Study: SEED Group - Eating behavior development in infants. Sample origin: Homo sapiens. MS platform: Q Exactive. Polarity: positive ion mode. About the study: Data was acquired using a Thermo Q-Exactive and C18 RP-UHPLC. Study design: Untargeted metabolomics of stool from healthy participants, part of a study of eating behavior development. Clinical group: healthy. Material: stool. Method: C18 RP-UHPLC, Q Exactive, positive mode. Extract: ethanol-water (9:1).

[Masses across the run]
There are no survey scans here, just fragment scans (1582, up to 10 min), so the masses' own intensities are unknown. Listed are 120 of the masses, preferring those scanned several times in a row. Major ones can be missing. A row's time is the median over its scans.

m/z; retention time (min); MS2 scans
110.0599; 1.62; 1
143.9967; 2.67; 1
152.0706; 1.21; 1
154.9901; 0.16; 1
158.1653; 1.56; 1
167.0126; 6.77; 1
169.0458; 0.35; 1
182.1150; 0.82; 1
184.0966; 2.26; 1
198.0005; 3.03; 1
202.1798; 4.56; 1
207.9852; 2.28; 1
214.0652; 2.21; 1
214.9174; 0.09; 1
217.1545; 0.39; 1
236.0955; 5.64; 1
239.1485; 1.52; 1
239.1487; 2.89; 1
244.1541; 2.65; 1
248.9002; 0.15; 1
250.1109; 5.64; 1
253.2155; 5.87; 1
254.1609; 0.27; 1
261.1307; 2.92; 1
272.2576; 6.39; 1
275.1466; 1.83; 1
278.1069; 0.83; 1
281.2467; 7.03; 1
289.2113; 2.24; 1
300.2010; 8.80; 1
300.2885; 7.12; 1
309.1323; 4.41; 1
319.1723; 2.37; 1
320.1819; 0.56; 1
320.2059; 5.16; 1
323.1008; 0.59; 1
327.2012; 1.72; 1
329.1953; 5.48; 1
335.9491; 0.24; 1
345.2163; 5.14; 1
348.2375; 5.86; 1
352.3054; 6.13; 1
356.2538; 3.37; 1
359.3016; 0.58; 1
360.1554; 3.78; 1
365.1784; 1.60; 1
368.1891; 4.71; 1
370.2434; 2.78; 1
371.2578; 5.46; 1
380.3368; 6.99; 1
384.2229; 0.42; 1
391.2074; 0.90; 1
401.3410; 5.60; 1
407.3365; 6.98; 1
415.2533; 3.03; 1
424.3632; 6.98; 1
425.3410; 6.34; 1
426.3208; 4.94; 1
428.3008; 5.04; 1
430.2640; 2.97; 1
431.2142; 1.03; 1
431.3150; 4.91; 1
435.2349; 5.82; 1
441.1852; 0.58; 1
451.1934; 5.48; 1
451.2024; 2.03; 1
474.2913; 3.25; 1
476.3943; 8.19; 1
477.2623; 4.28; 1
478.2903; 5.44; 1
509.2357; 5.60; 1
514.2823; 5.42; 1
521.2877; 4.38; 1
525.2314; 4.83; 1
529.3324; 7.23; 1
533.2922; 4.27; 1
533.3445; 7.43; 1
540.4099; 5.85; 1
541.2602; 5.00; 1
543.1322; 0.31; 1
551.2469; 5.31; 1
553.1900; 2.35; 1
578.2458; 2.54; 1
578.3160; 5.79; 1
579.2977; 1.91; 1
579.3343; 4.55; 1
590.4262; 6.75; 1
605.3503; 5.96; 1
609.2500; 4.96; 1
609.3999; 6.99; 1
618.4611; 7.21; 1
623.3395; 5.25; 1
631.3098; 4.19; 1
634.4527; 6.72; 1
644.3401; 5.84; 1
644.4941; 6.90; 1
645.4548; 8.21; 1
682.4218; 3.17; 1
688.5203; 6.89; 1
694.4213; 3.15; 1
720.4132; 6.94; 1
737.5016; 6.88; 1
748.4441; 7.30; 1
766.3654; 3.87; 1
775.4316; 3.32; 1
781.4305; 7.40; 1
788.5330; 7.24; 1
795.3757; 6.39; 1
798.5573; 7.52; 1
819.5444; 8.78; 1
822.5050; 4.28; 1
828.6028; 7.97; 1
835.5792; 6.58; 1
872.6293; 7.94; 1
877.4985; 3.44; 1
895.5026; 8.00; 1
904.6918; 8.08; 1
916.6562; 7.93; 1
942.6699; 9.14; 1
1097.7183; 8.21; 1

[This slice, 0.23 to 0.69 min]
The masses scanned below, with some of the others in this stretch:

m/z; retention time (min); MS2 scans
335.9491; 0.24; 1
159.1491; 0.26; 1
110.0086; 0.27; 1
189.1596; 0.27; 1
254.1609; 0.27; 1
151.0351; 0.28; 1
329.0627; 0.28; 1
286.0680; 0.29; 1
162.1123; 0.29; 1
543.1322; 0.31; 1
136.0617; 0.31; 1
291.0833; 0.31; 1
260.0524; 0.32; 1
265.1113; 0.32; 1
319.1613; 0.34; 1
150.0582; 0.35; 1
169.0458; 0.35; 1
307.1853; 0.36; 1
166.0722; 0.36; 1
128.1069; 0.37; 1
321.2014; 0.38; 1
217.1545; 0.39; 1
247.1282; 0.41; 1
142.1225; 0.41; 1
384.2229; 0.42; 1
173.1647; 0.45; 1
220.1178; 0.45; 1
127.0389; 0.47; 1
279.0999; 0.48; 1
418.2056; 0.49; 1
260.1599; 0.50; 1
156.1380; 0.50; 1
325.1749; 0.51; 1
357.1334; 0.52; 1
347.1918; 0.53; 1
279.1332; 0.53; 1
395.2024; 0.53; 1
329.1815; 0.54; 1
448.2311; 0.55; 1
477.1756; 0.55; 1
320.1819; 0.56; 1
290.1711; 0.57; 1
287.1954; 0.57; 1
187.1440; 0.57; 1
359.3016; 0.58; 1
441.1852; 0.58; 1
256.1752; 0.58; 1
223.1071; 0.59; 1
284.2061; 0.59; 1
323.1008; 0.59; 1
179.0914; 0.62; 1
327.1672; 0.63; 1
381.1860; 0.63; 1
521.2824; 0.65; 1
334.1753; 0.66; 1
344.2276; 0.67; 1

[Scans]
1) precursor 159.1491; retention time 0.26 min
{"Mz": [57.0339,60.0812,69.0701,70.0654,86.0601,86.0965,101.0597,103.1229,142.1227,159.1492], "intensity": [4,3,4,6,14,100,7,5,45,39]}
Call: [M+H]+ of C3:0 Cadaverine (C8H18N2O); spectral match. CCC(=O)NCCCCCN.
Peak assignments: m/z 57.0339 C3H5O+; m/z 60.0812 C3H10N+ (loss of C5H9NO); m/z 69.0701 C5H9+ (loss of C3H10N2O); m/z 86.0601 C4H8NO+ (piece *CNC(=O)CC); m/z 86.0965 C5H12N+ (piece *CCCCCN); m/z 103.1229 C5H15N2+ (piece *NCCCCCN); m/z 142.1227 C8H16NO+ (loss of NH3); m/z 159.1492 C8H19N2O+ precursor

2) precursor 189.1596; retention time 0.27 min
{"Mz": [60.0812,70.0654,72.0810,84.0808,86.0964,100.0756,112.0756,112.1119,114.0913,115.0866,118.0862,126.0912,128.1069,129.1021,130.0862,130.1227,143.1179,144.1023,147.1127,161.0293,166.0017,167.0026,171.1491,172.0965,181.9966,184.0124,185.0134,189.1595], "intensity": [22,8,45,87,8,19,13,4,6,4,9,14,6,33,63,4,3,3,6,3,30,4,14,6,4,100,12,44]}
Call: Composition C9H21N2O2+; not identified further. (p = 1.00).
Peak assignments: m/z 60.0812 C3H10N+; m/z 70.0654 C4H8N+; m/z 72.0810 C4H10N+; m/z 84.0808 C5H10N+; m/z 86.0964 C5H12N+; m/z 100.0756 C5H10NO+ (loss of C4H11NO); m/z 112.0756 C6H10NO+; m/z 112.1119 C7H14N+ (loss of C2H7NO2); m/z 114.0913 C6H12NO+ (loss of C3H9NO); m/z 118.0862 C5H12NO2+ (loss of C4H9N); m/z 126.0912 C7H12NO+; m/z 128.1069 C7H14NO+ (loss of C2H7NO); m/z 129.1021 C6H13N2O+ (loss of C3H8O); m/z 130.0862 C6H12NO2+ (loss of C3H9N); m/z 147.1127 C6H15N2O2+ (loss of C3H6); m/z 171.1491 C9H19N2O+ (loss of H2O); m/z 189.1595 C9H21N2O2+ precursor

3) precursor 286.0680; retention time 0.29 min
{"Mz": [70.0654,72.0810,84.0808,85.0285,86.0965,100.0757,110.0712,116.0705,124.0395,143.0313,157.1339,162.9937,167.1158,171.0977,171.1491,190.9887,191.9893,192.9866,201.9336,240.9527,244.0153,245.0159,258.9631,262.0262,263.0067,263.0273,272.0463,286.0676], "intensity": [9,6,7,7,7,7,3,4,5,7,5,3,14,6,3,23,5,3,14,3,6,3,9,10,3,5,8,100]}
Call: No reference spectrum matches. No confident formula. Low-mass fragments fit 124.0395 C6H6NO2+, 116.0705 C5H10NO2+, 110.0712 C5H8N3+, 86.0965 C5H12N+, 85.0285 C4H5O2+, 84.0808 C5H10N+, 72.0810 C4H10N+, 70.0654 C4H8N+.

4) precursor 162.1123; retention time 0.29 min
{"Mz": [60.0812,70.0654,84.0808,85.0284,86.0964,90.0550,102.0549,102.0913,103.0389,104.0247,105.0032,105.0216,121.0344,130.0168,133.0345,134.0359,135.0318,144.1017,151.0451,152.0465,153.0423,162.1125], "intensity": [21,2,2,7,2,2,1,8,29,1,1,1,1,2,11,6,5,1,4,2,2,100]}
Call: Composition C7H16NO3+; not identified further. (p = 1.00). Class: Organonitrogen compounds.
Peak assignments: m/z 60.0812 C3H10N+; m/z 70.0654 C4H8N+ (loss of C3H8O3); m/z 84.0808 C5H10N+ (loss of C2H6O3); m/z 85.0284 C4H5O2+; m/z 86.0964 C5H12N+ (loss of C2H4O3); m/z 90.0550 C3H8NO2+ (loss of C4H8O); m/z 102.0913 C5H12NO+ (loss of C2H4O2); m/z 103.0389 C4H7O3+ (loss of C3H9N); m/z 162.1125 C7H16NO3+ precursor

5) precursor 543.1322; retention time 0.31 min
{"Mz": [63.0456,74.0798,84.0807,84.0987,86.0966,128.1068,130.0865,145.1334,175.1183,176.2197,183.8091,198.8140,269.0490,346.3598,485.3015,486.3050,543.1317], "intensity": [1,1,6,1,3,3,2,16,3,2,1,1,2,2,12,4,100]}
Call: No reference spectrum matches. No confident formula. Low-mass fragments fit 130.0865 C6H12NO2+, 86.0966 C5H12N+, 84.0807 C5H10N+.

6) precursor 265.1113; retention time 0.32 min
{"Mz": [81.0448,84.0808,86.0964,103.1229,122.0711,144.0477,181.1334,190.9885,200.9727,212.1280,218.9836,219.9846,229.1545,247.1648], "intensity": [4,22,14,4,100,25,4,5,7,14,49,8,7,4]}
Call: Composition C12H17N4OS+; not identified further. (p = 1.00). Class: Diazines.
Peak assignments: m/z 84.0808 C5H10N+; m/z 86.0964 C5H12N+; m/z 122.0711 C6H8N3+; m/z 144.0477 C6H10NOS+

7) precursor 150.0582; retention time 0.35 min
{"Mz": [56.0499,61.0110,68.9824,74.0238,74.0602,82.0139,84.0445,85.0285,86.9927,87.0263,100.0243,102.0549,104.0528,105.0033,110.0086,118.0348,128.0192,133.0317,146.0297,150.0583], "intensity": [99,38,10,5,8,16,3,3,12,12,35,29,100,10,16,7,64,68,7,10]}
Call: C5H11NO2S, [M+H]+: Methionine or an isomer (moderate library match). C(CC(N)C(=O)O)SC. Class: Organic acids and derivatives > Carboxylic acids and derivatives.
Peak assignments: m/z 56.0499 C3H6N+ (loss of C2H6O2S); m/z 61.0110 C2H5S+ (loss of C3H7NO2); m/z 74.0238 C2H4NO2+ (loss of C3H8S); m/z 74.0602 C3H8NO+ (loss of C2H4OS); m/z 84.0445 C4H6NO+; m/z 85.0285 C4H5O2+; m/z 87.0263 C4H7S+ (loss of CH5NO2); m/z 102.0549 C4H8NO2+ (loss of CH4S); m/z 104.0528 C4H10NS+ (loss of CH2O2); m/z 133.0317 C5H9O2S+ (loss of NH3); m/z 150.0583 C5H12NO2S+ precursor

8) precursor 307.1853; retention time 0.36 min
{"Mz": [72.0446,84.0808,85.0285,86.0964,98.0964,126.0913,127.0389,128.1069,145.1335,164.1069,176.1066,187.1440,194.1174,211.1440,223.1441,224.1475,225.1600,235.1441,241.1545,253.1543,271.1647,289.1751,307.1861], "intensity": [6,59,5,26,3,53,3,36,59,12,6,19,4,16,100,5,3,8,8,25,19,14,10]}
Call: Ion C13H27N2O6+, likely [M+H]+ of C13H26N2O6; structure open. (p = 0.98). Class: Organooxygen compounds.
Peak assignments: m/z 72.0446 C3H6NO+; m/z 84.0808 C5H10N+; m/z 85.0285 C4H5O2+; m/z 86.0964 C5H12N+; m/z 126.0913 C7H12NO+; m/z 128.1069 C7H14NO+; m/z 145.1335 C7H17N2O+; m/z 164.1069 C10H14NO+; m/z 176.1066 C11H14NO+; m/z 187.1440 C9H19N2O2+; m/z 211.1440 C11H19N2O2+; m/z 223.1441 C12H19N2O2+; m/z 235.1441 C13H19N2O2+; m/z 241.1545 C12H21N2O3+; m/z 253.1543 C13H21N2O3+ (loss of 3 H2O); m/z 271.1647 C13H23N2O4+ (loss of 2 H2O); m/z 289.1751 C13H25N2O5+ (loss of H2O); m/z 307.1861 C13H27N2O6+ precursor
Structure candidates for C13H26N2O6 [M+H]+, most likely first: CC(=O)NCCCCCNCC(=O)C(O)C(O)C(O)CO (in silico) 18%; CC(=O)NCCCCCNCC1(O)OC(CO)C(O)C1O (in silico) 3%; none of these 79%

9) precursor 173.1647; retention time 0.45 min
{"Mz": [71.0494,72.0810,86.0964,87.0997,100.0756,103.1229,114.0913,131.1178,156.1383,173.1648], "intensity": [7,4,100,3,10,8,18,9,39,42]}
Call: Ion C9H21N2O+, likely [M+H]+ of C9H20N2O; structure open. (p = 0.98).
Peak assignments: m/z 71.0494 C4H7O+; m/z 86.0964 C5H12N+ (loss of C4H9NO); m/z 100.0756 C5H10NO+ (loss of C4H11N); m/z 103.1229 C5H15N2+ (loss of C4H6O); m/z 114.0913 C6H12NO+ (loss of C3H9N); m/z 131.1178 C6H15N2O+ (loss of C3H6); m/z 156.1383 C9H18NO+ (loss of NH3); m/z 173.1648 C9H21N2O+ precursor
Structure candidates for C9H20N2O [M+H]+, most likely first: N-(5-aminopentyl)butanamide, CCCC(=O)NCCCCCN (in silico) 11%; N-(5-aminopentyl)-2-methylpropanamide, CC(C)C(=O)NCCCCCN 5%; none of these 84%

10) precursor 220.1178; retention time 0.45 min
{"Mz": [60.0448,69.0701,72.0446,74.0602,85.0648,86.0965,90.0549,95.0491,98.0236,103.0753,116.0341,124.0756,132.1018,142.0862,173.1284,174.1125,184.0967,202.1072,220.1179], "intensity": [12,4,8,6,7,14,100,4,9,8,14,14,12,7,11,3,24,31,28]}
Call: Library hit: pantothenic acid; C9H17NO5; [M+H]+; O=C(NCCC(=O)O)C(O)C(C)(C)CO. Compound class: Organooxygen compounds.
Peak assignments: m/z 69.0701 C5H9+; m/z 72.0446 C3H6NO+; m/z 85.0648 C5H9O+; m/z 86.0965 C5H12N+; m/z 90.0549 C3H8NO2+; m/z 95.0491 C6H7O+; m/z 98.0236 C4H4NO2+; m/z 103.0753 C5H11O2+ (piece *C(O)C(C)(C)CO); m/z 116.0341 C4H6NO3+ (piece *C(=O)NCCC(=O)O); m/z 124.0756 C7H10NO+; m/z 142.0862 C7H12NO2+ (loss of C2H6O3); m/z 174.1125 C8H16NO3+ (loss of CH2O2); m/z 184.0967 C9H14NO3+ (loss of 2 H2O); m/z 202.1072 C9H16NO4+ (loss of H2O); m/z 220.1179 C9H18NO5+ precursor

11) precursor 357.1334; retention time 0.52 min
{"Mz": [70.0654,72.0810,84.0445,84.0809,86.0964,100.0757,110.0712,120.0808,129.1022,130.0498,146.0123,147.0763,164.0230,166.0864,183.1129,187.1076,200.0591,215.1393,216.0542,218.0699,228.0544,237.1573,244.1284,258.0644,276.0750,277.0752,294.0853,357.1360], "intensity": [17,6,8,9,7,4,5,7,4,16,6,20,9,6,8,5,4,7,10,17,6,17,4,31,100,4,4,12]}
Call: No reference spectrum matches. No confident formula. Low-mass fragments fit 147.0763 C5H11N2O3+, 130.0498 C5H8NO3+, 120.0808 C8H10N+, 110.0712 C5H8N3+, 86.0964 C5H12N+, 84.0809 C5H10N+, 84.0445 C4H6NO+, 72.0810 C4H10N+, 70.0654 C4H8N+.

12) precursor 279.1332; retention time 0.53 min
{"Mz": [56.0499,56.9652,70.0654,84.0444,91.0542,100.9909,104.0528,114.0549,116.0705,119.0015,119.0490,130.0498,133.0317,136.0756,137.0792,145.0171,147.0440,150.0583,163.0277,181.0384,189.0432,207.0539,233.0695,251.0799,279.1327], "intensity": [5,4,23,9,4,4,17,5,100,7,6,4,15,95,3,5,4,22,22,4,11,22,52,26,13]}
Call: [M+H]+ of C14H18N2O4. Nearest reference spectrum tyrosyl-proline, NC(Cc1ccc(O)cc1)C(=O)N1CCCC1C(=O)O; the fit is partial, so an isomer is as likely.
Peak assignments: m/z 70.0654 C4H8N+; m/z 84.0444 C4H6NO+; m/z 91.0542 C7H7+; m/z 114.0549 C5H8NO2+; m/z 116.0705 C5H10NO2+; m/z 119.0490 C8H7O+; m/z 136.0756 C8H10NO+; m/z 147.0440 C9H7O2+; m/z 279.1327 C14H19N2O4+ precursor

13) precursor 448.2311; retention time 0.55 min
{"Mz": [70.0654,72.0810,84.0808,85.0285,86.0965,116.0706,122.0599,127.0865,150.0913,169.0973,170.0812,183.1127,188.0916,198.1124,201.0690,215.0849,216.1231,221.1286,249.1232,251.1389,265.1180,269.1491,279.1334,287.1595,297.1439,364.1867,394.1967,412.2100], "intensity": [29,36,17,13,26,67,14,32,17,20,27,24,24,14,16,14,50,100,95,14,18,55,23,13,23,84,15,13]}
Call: Ion C19H34N3O9+, likely [M+H]+ of C19H33N3O9; structure open. (p = 0.87).
Peak assignments: m/z 70.0654 C4H8N+; m/z 72.0810 C4H10N+; m/z 84.0808 C5H10N+; m/z 85.0285 C4H5O2+; m/z 86.0965 C5H12N+; m/z 116.0706 C5H10NO2+; m/z 122.0599 C7H8NO+; m/z 127.0865 C6H11N2O+; m/z 150.0913 C9H12NO+; m/z 169.0973 C8H13N2O2+; m/z 170.0812 C8H12NO3+; m/z 183.1127 C9H15N2O2+; m/z 188.0916 C8H14NO4+; m/z 198.1124 C10H16NO3+; m/z 201.0690 C16H9+; m/z 215.0849 C17H11+; m/z 216.1231 C10H18NO4+; m/z 221.1286 C12H17N2O2+; m/z 251.1389 C13H19N2O3+; m/z 269.1491 C13H21N2O4+; m/z 287.1595 C13H23N2O5+; m/z 297.1439 C14H21N2O5+; m/z 364.1867 C18H26N3O5+; m/z 394.1967 C19H28N3O6+ (loss of 3 H2O); m/z 412.2100 C19H30N3O7+ (loss of 2 H2O)
Structure candidates for C19H33N3O9 [M+H]+, most likely first: CC(NC(=O)C(NCC(=O)C(O)C(O)C(O)CO)C(C)C)C(=O)N1CCCC1C(=O)O (in silico) 18%; none of these 82%

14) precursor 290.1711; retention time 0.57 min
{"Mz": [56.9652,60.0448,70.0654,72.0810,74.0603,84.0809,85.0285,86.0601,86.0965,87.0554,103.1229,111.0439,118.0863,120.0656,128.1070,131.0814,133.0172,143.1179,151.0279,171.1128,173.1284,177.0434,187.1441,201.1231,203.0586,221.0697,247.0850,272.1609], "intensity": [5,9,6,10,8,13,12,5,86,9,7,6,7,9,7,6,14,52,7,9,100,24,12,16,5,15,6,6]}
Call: Ion C12H24N3O5+, likely [M+H]+ of C12H23N3O5; structure open. (p = 0.99).
Peak assignments: m/z 60.0448 C2H6NO+; m/z 70.0654 C4H8N+; m/z 72.0810 C4H10N+; m/z 74.0603 C3H8NO+; m/z 84.0809 C5H10N+; m/z 85.0285 C4H5O2+; m/z 86.0601 C4H8NO+; m/z 86.0965 C5H12N+; m/z 87.0554 C3H7N2O+; m/z 103.1229 C5H15N2+; m/z 111.0439 C6H7O2+; m/z 118.0863 C5H12NO2+; m/z 120.0656 C4H10NO3+; m/z 128.1070 C7H14NO+; m/z 131.0814 C5H11N2O2+; m/z 143.1179 C7H15N2O+; m/z 171.1128 C8H15N2O2+; m/z 173.1284 C8H17N2O2+; m/z 187.1441 C9H19N2O2+; m/z 201.1231 C9H17N2O3+ (loss of C3H7NO2); m/z 272.1609 C12H22N3O4+ (loss of H2O)

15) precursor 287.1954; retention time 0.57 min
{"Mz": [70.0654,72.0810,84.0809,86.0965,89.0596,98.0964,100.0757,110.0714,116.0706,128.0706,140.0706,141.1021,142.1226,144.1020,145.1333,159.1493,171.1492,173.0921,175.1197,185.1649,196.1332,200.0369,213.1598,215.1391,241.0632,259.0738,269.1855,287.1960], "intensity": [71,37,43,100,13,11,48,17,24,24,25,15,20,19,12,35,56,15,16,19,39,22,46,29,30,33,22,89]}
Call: Tentative composition C14H27N2O4+. (p = 0.63).
Peak assignments: m/z 70.0654 C4H8N+; m/z 72.0810 C4H10N+; m/z 84.0809 C5H10N+; m/z 86.0965 C5H12N+; m/z 98.0964 C6H12N+; m/z 100.0757 C5H10NO+; m/z 116.0706 C5H10NO2+; m/z 128.0706 C6H10NO2+; m/z 140.0706 C7H10NO2+; m/z 141.1021 C7H13N2O+; m/z 142.1226 C8H16NO+; m/z 144.1020 C7H14NO2+; m/z 145.1333 C7H17N2O+; m/z 159.1493 C8H19N2O+; m/z 171.1492 C9H19N2O+; m/z 173.0921 C7H13N2O3+; m/z 185.1649 C10H21N2O+; m/z 196.1332 C11H18NO2+ (loss of C3H9NO2); m/z 213.1598 C11H21N2O2+ (loss of C3H6O2); m/z 215.1391 C10H19N2O3+ (loss of C4H8O); m/z 269.1855 C14H25N2O3+ (loss of H2O); m/z 287.1960 C14H27N2O4+ precursor

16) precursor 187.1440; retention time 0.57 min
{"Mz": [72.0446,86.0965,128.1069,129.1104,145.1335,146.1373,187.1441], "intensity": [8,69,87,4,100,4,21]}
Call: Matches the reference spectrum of N-(5-acetamidopentyl)acetamide. Formula C9H18N2O2, ion [M+H]+, structure CC(=O)NCCCCCNC(C)=O.
Peak assignments: m/z 72.0446 C3H6NO+; m/z 86.0965 C5H12N+; m/z 128.1069 C7H14NO+ (piece *CCCCCNC(C)=O); m/z 145.1335 C7H17N2O+ (loss of C2H2O); m/z 187.1441 C9H19N2O2+ precursor

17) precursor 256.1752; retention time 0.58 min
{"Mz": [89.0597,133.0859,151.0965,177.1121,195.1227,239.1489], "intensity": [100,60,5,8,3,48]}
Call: Level 3: C10H22O6 | [M+NH4]+ | pentaethylene glycol or isomer | C(COCCOCCO)OCCOCCO.
Peak assignments: m/z 89.0597 C4H9O2+; m/z 177.1121 C8H17O4+

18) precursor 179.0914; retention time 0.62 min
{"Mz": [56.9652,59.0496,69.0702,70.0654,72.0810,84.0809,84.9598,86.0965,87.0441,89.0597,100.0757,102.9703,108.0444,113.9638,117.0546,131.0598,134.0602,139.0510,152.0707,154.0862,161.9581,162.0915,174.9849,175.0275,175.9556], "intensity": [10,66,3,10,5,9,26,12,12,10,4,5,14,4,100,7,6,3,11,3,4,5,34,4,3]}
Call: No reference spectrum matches. No confident formula. Low-mass fragments fit 131.0598 C8H7N2+, 117.0546 C5H9O3+, 89.0597 C4H9O2+, 87.0441 C4H7O2+, 86.0965 C5H12N+, 84.0809 C5H10N+, 70.0654 C4H8N+, 59.0496 C3H7O+.

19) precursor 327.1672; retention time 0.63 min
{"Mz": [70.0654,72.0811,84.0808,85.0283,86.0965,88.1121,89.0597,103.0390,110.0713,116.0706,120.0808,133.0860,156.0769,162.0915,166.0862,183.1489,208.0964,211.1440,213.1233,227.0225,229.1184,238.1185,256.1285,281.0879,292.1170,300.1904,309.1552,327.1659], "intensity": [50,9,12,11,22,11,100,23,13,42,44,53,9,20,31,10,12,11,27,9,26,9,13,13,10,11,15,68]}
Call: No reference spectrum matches. Candidate ion formulas, none certain: C14H23N4O5+ 0.29. Low-mass fragments fit 120.0808 C8H10N+, 116.0706 C5H10NO2+, 103.0390 C4H7O3+, 89.0597 C4H9O2+, 88.1121 C5H14N+, 86.0965 C5H12N+, 85.0283 C4H5O2+, 84.0808 C5H10N+, 72.0811 C4H10N+, 70.0654 C4H8N+.

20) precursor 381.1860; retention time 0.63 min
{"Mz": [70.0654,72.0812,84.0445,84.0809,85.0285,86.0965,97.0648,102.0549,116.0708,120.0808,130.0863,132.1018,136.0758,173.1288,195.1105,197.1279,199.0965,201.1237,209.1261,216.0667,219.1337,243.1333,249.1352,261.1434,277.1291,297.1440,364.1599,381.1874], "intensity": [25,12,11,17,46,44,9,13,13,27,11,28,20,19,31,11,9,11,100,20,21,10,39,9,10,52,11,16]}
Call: Ion C15H29N2O9+, likely [M+H]+ of C15H28N2O9; structure open. A better scan would help confirm this. (p = 0.87).
Peak assignments: m/z 70.0654 C4H8N+; m/z 72.0812 C4H10N+; m/z 84.0445 C4H6NO+; m/z 84.0809 C5H10N+; m/z 85.0285 C4H5O2+; m/z 86.0965 C5H12N+; m/z 97.0648 C6H9O+; m/z 102.0549 C4H8NO2+; m/z 116.0708 C5H10NO2+; m/z 120.0808 C8H10N+; m/z 130.0863 C6H12NO2+; m/z 132.1018 C6H14NO2+; m/z 136.0758 C8H10NO+; m/z 173.1288 C8H17N2O2+; m/z 197.1279 C10H17N2O2+; m/z 199.0965 C10H15O4+; m/z 201.1237 C9H17N2O3+; m/z 219.1337 C9H19N2O4+; m/z 243.1333 C11H19N2O4+; m/z 249.1352 C14H19NO3+•; m/z 261.1434 C11H21N2O5+; m/z 277.1291 C12H21O7+; m/z 297.1440 C14H21N2O5+; m/z 364.1599 C15H26NO9+ (loss of NH3); m/z 381.1874 C15H29N2O9+ precursor

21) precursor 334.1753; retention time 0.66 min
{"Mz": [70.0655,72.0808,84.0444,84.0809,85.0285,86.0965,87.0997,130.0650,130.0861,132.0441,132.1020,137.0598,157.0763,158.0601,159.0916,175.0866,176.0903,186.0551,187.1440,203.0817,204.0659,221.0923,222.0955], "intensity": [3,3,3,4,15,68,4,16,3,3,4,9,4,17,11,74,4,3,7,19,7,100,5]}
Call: Ion C17H24N3O4+, likely [M+H]+ of C17H23N3O4; structure open. (p = 0.95).
Peak assignments: m/z 84.0809 C5H10N+; m/z 85.0285 C4H5O2+; m/z 86.0965 C5H12N+; m/z 130.0650 C9H8N+; m/z 132.1020 C6H14NO2+; m/z 137.0598 C8H9O2+; m/z 157.0763 C10H9N2+; m/z 158.0601 C10H8NO+; m/z 159.0916 C10H11N2+; m/z 175.0866 C10H11N2O+; m/z 187.1440 C9H19N2O2+; m/z 203.0817 C11H11N2O2+; m/z 204.0659 C11H10NO3+; m/z 221.0923 C11H13N2O3+
Structure candidates for C17H23N3O4 [M+H]+, most likely first: CC(C)CC(N)C(=O)NC(CC1C(=O)Nc2ccccc21)C(=O)O (in silico) 11%; none of these 89%

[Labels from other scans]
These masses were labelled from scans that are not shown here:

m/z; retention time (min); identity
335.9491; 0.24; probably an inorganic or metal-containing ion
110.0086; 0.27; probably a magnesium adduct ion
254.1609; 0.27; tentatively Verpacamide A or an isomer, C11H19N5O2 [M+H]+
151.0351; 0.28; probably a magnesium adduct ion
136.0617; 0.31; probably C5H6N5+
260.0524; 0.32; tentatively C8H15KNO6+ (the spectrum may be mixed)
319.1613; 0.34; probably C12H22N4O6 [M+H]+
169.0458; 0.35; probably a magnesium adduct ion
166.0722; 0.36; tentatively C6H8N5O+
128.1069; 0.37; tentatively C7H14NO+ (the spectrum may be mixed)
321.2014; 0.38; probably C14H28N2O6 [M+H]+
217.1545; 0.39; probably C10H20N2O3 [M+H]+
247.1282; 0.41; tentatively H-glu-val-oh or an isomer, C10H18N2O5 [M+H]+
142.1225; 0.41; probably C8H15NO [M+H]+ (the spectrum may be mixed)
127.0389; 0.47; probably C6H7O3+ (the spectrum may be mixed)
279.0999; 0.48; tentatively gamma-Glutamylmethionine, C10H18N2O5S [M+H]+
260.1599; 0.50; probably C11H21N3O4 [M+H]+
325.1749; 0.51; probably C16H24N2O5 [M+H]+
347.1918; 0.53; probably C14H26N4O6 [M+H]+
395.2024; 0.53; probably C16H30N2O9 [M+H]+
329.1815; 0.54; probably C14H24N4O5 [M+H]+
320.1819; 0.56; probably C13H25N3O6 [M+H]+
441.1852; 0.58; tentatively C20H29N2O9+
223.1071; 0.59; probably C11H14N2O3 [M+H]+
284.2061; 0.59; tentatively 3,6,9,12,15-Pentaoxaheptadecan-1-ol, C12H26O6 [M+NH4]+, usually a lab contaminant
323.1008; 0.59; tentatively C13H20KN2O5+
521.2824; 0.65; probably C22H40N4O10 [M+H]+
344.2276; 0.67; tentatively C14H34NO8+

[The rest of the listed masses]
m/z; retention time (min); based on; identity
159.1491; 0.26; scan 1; putatively C3:0 Cadaverine, C8H18N2O [M+H]+
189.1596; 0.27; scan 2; C9H21N2O2+
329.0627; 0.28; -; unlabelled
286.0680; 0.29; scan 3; unlabelled
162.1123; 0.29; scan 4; C7H16NO3+
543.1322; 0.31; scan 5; unlabelled
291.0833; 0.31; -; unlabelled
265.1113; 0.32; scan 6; C12H17N4OS+
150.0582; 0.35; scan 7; tentatively Methionine or an isomer, C5H11NO2S [M+H]+
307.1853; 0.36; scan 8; probably C13H26N2O6 [M+H]+
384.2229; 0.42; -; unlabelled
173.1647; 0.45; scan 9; probably C9H20N2O [M+H]+
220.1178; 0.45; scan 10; putatively pantothenic acid, C9H17NO5 [M+H]+
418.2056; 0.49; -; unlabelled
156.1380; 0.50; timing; probably [M+H-NH3]+ of the molecule that gives 173.1647 (C9H20N2O)
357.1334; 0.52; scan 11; unlabelled
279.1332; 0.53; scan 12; tentatively tyrosyl-proline or an isomer, C14H18N2O4 [M+H]+
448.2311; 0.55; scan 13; probably C19H33N3O9 [M+H]+
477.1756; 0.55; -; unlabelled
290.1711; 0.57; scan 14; probably C12H23N3O5 [M+H]+
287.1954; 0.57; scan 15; tentatively C14H27N2O4+
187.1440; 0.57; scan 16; putatively N-(5-acetamidopentyl)acetamide, C9H18N2O2 [M+H]+
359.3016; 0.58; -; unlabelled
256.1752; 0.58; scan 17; tentatively pentaethylene glycol or an isomer, C10H22O6 [M+NH4]+, usually a lab contaminant
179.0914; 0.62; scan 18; unlabelled
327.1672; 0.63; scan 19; unlabelled
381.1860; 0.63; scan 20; probably C15H28N2O9 [M+H]+
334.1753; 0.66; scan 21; probably C17H23N3O4 [M+H]+

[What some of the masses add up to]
- At 0.45 min, 2 masses probably come from one molecule, C9H20N2O: 173.1647 [M+H]+ and 156.1380 [M+H-NH3]+.